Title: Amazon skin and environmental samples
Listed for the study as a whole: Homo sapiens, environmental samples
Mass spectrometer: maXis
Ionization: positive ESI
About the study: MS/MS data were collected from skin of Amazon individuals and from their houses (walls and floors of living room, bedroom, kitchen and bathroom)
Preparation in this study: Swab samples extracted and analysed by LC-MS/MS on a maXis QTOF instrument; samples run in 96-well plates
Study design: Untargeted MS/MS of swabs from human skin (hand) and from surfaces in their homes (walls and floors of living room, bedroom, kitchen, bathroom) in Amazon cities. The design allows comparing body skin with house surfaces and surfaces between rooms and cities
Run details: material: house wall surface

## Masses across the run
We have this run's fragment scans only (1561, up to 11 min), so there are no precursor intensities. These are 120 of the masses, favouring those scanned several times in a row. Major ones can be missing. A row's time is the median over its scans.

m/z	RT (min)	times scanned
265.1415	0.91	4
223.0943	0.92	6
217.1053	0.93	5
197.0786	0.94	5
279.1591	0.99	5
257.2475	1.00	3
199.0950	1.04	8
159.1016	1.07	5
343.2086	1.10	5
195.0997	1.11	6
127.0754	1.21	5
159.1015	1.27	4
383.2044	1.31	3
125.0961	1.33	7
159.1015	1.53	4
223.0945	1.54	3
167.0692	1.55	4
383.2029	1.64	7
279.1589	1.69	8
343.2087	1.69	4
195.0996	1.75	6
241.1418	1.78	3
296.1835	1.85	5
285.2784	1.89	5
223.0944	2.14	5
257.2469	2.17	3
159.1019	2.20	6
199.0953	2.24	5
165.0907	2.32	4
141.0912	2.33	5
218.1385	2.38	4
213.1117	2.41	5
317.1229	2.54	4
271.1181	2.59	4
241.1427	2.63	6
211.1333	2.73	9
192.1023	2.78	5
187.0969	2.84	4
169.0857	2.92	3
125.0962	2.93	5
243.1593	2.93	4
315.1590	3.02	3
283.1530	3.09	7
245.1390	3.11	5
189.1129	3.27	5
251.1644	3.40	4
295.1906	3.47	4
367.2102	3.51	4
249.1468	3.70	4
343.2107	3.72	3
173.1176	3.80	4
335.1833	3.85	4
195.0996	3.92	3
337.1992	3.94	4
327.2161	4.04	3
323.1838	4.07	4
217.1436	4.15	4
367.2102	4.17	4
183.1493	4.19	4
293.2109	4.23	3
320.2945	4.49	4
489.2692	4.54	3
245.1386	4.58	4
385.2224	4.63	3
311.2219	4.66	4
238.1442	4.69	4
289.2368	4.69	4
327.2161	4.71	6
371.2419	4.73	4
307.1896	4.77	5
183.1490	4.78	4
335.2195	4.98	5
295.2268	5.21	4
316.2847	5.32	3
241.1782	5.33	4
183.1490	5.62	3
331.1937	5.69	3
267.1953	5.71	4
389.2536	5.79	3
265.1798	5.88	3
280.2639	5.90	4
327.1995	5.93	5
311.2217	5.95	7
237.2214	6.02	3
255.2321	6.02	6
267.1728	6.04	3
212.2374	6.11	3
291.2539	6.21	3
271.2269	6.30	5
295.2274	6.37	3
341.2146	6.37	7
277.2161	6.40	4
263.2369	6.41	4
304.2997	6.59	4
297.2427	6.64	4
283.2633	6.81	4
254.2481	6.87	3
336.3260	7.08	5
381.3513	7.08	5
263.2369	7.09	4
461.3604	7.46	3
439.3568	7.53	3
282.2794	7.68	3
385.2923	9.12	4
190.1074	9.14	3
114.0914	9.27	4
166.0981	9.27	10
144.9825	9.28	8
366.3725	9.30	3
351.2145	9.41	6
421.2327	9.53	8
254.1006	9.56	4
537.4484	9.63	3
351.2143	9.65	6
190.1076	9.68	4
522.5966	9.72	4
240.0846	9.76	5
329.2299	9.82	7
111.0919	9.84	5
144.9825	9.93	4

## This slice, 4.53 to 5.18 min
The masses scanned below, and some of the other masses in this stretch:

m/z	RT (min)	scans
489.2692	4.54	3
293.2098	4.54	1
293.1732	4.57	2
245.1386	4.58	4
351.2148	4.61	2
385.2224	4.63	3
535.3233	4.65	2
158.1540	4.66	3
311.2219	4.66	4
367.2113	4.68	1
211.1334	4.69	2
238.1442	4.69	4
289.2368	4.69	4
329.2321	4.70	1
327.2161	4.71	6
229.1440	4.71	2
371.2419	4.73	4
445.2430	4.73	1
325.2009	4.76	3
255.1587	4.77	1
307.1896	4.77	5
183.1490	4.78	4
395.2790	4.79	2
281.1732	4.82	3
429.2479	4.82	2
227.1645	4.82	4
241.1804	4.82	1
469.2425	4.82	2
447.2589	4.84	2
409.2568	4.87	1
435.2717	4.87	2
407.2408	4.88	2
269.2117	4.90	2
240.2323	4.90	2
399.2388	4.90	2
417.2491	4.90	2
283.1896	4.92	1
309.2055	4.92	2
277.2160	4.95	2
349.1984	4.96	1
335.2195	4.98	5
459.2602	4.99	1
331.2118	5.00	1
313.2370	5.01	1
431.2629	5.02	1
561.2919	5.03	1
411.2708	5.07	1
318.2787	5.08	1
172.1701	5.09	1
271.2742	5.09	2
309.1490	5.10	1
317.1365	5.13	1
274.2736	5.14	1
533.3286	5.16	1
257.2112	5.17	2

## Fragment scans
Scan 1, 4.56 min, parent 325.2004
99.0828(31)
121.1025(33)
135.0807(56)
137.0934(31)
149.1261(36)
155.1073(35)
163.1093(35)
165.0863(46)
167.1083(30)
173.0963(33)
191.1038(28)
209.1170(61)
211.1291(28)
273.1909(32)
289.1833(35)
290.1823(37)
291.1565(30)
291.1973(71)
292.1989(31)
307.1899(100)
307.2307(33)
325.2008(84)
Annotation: Ion formula probably C18H29O5+.

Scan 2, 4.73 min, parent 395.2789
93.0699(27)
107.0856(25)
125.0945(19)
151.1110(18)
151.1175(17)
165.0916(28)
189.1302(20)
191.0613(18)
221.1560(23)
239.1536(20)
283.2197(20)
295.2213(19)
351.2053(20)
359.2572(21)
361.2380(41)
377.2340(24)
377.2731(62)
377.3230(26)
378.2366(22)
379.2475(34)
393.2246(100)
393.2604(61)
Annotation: Ion formula probably C23H39O5+.

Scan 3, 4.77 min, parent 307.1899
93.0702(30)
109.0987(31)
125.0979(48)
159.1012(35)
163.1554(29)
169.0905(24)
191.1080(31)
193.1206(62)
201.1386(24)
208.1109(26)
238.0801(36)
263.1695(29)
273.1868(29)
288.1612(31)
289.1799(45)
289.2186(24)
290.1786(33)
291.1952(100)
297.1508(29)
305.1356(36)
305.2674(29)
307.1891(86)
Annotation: Ion formula probably C18H27O4+.

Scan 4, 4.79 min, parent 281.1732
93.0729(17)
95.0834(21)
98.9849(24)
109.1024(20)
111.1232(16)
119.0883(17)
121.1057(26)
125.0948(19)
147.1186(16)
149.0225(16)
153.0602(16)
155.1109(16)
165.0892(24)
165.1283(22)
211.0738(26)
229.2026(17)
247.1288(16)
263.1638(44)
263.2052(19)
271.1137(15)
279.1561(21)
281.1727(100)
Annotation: Ion formula probably C16H25O4+. This scan alone may not settle the call. Some main peaks are unassigned, so the spectrum may be mixed.

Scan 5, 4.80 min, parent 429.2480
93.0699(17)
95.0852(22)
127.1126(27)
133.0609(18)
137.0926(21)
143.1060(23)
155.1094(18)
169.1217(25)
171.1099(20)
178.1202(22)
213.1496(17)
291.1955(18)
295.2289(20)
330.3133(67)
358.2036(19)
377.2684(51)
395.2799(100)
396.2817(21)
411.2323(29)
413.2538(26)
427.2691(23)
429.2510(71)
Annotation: Low-mass fragments fit 127.1126 C8H15O+, 95.0852 C7H11+, 93.0699 C7H9+.

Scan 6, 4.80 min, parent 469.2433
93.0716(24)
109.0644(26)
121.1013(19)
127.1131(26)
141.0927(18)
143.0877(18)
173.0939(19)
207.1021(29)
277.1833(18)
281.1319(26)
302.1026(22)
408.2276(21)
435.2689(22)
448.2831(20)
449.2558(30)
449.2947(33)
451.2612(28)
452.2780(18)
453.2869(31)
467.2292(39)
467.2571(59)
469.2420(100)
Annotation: Low-mass fragments fit 121.1013 C9H13+.

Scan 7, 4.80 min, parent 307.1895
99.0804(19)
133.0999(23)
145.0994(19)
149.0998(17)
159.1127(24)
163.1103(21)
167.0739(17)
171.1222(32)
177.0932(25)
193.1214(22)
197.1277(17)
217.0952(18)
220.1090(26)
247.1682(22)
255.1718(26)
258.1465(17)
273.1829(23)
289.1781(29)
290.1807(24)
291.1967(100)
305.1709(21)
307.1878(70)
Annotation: Precursor loses H2O to 289.1781, C2H4O2 to 247.1682.

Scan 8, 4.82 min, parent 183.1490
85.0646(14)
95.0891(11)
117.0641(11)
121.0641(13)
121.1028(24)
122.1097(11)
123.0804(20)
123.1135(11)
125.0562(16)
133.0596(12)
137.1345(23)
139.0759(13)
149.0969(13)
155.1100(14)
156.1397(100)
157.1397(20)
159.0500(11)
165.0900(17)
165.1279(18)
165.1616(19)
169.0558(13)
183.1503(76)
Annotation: Ion formula probably C10H19N2O+. Some main peaks are unassigned, so the spectrum may be mixed.

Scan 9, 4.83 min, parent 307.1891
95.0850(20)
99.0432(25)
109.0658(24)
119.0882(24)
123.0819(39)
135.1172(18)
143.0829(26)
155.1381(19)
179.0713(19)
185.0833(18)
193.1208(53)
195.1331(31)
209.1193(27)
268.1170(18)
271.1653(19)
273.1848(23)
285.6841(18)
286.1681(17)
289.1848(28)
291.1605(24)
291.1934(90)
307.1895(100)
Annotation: Ion formula probably C18H27O4+. This scan alone may not settle the call.

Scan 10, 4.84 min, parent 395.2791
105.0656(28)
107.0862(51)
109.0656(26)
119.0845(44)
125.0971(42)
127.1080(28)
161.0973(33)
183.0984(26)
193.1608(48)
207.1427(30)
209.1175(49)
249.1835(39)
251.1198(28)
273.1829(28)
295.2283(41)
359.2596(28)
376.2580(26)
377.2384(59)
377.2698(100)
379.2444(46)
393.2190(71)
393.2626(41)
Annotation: Precursor loses H2O to 377.2698. Low-mass fragments fit 125.0971 C8H13O+, 109.0656 C7H9O+, 107.0862 C8H11+, 105.0656 C3H9N2O2+.

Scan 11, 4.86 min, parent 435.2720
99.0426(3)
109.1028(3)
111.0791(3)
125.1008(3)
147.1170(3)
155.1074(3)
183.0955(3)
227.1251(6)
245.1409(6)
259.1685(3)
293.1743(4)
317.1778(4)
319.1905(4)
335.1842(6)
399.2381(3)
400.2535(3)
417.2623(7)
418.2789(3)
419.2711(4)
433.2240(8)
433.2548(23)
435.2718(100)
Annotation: Precursor loses H2O to 417.2623. Low-mass fragments fit 155.1074 C9H15O2+, 147.1170 C11H15+.

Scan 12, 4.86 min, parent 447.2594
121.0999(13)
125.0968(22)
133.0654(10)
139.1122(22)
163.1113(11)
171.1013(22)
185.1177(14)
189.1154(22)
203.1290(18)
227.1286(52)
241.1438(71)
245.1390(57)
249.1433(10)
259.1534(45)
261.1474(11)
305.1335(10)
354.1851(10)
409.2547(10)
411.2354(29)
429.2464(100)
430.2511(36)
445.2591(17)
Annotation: Ion formula probably C22H39O9+.
Fragment ions:
- 125.0968 C8H13O+
- 133.0654 C9H9O+
- 139.1122 C9H15O+
- 163.1113 C11H15O+
- 171.1013 C9H15O3+
- 185.1177 C10H17O3+
- 203.1290 C10H19O4+
- 227.1286 C12H19O4+
- 241.1438 C13H21O4+
- 245.1390 C12H21O5+
- 259.1534 C13H23O5+ (C9H16O4 lost)
- 411.2354 C22H35O7+ (2 H2O lost)
- 429.2464 C22H37O8+ (H2O lost)

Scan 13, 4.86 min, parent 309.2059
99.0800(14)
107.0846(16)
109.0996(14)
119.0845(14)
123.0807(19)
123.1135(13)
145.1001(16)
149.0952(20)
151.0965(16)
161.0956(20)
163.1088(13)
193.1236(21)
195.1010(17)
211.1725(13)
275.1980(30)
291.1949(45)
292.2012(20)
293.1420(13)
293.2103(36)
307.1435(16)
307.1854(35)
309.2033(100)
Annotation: Precursor loses H2O to 291.1949. Low-mass fragments fit 123.0807 C8H11O+.

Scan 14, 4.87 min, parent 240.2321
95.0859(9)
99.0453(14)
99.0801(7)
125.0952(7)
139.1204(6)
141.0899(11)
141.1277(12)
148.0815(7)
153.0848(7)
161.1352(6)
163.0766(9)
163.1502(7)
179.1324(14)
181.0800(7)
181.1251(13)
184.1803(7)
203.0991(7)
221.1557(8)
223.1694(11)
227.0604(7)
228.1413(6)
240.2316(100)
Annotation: Ion formula probably C15H30NO+.

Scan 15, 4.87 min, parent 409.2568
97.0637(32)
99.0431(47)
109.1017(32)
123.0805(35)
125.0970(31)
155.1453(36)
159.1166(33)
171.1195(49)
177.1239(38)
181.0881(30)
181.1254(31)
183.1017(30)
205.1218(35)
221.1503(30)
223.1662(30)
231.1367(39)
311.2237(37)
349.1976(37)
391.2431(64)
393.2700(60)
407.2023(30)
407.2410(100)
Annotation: Low-mass fragments fit 159.1166 C12H15+, 125.0970 C8H13O+, 109.1017 C8H13+.

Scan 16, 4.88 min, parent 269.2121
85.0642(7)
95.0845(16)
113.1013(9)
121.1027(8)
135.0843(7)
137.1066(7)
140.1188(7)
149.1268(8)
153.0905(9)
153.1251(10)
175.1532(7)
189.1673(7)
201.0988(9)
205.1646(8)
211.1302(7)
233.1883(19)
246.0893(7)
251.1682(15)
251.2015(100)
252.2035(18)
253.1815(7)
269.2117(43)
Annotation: Ion formula probably C16H29O3+.
Fragment ions:
- 85.0642 C5H9O+ (C11H20O2 lost)
- 95.0845 C7H11+ (C9H18O3 lost)
- 153.0905 C9H13O2+ (C7H16O lost)
- 251.2015 C16H27O2+ (H2O lost)
- 253.1815 C15H25O3+ (CH4 lost)
- 269.2117 precursor

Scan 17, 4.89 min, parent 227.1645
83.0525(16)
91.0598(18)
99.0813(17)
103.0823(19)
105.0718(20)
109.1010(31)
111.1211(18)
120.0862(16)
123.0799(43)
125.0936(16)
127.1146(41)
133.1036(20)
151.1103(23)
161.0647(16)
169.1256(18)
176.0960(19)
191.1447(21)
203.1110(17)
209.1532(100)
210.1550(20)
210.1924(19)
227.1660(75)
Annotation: Precursor loses H2O to 209.1532. Low-mass fragments fit 109.1010 C8H13+, 99.0813 C6H11O+.

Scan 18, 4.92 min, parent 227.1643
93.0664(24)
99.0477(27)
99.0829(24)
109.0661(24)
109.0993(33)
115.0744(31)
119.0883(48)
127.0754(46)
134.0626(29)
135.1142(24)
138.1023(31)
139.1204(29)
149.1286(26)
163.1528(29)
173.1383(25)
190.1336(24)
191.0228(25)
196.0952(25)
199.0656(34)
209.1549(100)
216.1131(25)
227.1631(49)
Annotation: The ion is C13H23O3+. Some main peaks are unassigned, so the spectrum may be mixed.

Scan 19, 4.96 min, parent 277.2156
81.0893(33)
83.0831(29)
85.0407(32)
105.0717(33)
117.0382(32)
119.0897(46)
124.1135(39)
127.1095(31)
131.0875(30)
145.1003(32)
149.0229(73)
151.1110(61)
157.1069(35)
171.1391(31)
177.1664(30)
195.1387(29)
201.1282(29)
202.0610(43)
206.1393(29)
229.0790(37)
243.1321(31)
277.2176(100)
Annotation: The ion is C18H29O2+. This scan alone may not settle the call. Some main peaks are unassigned, so the spectrum may be mixed.

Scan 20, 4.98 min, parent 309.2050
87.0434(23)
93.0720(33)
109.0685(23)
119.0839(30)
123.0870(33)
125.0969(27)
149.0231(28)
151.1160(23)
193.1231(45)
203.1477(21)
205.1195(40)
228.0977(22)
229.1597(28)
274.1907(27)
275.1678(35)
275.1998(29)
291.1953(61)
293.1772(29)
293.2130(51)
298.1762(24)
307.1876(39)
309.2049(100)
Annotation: Ion formula probably C18H29O4+. This scan alone may not settle the call.

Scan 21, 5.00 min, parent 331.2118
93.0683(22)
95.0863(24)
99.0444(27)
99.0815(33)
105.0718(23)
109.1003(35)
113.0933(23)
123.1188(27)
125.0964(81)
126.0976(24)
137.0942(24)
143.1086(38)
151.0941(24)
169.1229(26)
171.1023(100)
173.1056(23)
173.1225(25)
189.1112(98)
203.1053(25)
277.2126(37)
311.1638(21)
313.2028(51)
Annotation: C17H31O6+; most likely C17H30O6 as [M+H]+. No structure assigned.

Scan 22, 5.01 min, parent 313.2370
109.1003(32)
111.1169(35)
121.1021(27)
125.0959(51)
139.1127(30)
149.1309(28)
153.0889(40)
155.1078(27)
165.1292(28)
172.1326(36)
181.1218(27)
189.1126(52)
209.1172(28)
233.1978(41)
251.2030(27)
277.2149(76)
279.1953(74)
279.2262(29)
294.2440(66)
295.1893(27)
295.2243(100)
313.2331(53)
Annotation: Precursor loses 2 H2O to 277.2149. Low-mass fragments fit 139.1127 C9H15O+, 121.1021 C9H13+, 111.1169 C8H15+.

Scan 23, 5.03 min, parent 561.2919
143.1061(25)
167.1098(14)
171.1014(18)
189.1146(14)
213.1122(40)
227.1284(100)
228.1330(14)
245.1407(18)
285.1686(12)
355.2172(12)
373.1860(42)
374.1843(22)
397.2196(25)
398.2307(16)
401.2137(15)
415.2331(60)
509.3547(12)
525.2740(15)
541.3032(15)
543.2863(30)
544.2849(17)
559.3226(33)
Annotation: Precursor loses C6H10O4 to 415.2331.

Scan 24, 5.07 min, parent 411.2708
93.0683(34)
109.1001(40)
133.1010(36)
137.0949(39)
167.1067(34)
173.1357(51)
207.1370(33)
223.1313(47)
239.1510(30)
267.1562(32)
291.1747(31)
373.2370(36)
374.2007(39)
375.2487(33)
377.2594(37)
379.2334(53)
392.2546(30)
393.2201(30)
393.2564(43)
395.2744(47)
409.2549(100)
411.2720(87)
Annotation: Precursor loses 2 H2O to 375.2487. Low-mass fragments fit 133.1010 C10H13+.

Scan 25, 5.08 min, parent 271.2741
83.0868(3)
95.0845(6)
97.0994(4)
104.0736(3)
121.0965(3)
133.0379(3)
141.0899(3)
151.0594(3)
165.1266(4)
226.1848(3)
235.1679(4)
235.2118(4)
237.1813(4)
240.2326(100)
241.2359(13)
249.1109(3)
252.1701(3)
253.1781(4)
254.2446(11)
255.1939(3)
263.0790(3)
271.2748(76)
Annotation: [M+H]+ of C16H34N2O; a weak lead is putrescine-C12:0, CCCCCCCCCCCC(=O)NCCCCN or something close to it. This scan alone may not settle the call.
Fragment ions:
- 95.0845 C7H11+
- 240.2326 C15H30NO+ (CH5N lost)
- 271.2748 precursor

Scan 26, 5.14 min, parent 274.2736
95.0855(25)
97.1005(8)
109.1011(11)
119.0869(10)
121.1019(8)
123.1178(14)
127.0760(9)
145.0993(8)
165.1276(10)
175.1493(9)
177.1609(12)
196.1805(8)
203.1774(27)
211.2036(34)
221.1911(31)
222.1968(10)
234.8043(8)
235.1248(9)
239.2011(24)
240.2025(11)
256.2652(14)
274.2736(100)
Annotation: Ion formula probably C16H36NO2+.

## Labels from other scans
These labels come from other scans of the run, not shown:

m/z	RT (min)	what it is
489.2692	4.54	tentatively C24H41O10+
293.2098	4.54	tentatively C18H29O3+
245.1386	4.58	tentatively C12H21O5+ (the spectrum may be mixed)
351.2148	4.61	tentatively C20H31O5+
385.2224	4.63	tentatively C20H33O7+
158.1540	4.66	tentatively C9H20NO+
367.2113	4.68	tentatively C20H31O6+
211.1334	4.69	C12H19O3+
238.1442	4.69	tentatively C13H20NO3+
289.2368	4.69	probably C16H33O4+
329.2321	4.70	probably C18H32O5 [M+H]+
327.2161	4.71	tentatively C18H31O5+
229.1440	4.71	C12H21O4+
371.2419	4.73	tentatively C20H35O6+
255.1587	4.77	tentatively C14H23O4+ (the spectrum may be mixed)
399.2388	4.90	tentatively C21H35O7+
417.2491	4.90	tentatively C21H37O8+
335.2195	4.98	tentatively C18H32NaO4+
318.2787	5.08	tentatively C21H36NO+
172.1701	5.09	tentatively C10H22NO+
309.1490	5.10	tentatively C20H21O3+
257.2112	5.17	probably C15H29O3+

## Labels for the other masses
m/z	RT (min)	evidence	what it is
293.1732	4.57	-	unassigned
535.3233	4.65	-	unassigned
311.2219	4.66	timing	probably [M+H-H2O]+ of the molecule that gives 329.2321 (C18H32O5)
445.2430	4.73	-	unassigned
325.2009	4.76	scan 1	tentatively C18H29O5+
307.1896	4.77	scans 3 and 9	tentatively C18H27O4+
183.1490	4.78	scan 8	tentatively C10H19N2O+ (the spectrum may be mixed)
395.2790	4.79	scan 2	tentatively C23H39O5+
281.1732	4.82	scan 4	tentatively C16H25O4+ (the spectrum may be mixed)
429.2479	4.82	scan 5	unassigned
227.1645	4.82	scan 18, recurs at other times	probably C13H23O3+ (the spectrum may be mixed) (perhaps background, or a peak's tail)
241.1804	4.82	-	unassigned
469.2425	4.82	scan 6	unassigned
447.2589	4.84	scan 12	tentatively C22H39O9+
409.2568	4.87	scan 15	unassigned
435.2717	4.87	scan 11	unassigned
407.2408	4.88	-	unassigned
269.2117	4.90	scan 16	tentatively C16H29O3+
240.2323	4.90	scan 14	tentatively C15H30NO+
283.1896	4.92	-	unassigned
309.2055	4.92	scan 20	tentatively C18H29O4+
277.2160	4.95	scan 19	probably C18H29O2+ (the spectrum may be mixed)
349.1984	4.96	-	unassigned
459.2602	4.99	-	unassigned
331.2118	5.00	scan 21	probably C17H30O6 [M+H]+
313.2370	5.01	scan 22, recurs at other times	unassigned (perhaps background, or a peak's tail)
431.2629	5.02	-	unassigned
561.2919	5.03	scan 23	unassigned
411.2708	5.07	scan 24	unassigned
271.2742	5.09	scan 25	tentatively putrescine-C12:0 or an isomer, C16H34N2O [M+H]+
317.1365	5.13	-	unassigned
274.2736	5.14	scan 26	tentatively C16H36NO2+
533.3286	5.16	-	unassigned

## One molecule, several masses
- At 4.70 min, 2 masses probably come from one molecule, C18H32O5: 329.2321 [M+H]+ and 311.2219 [M+H-H2O]+.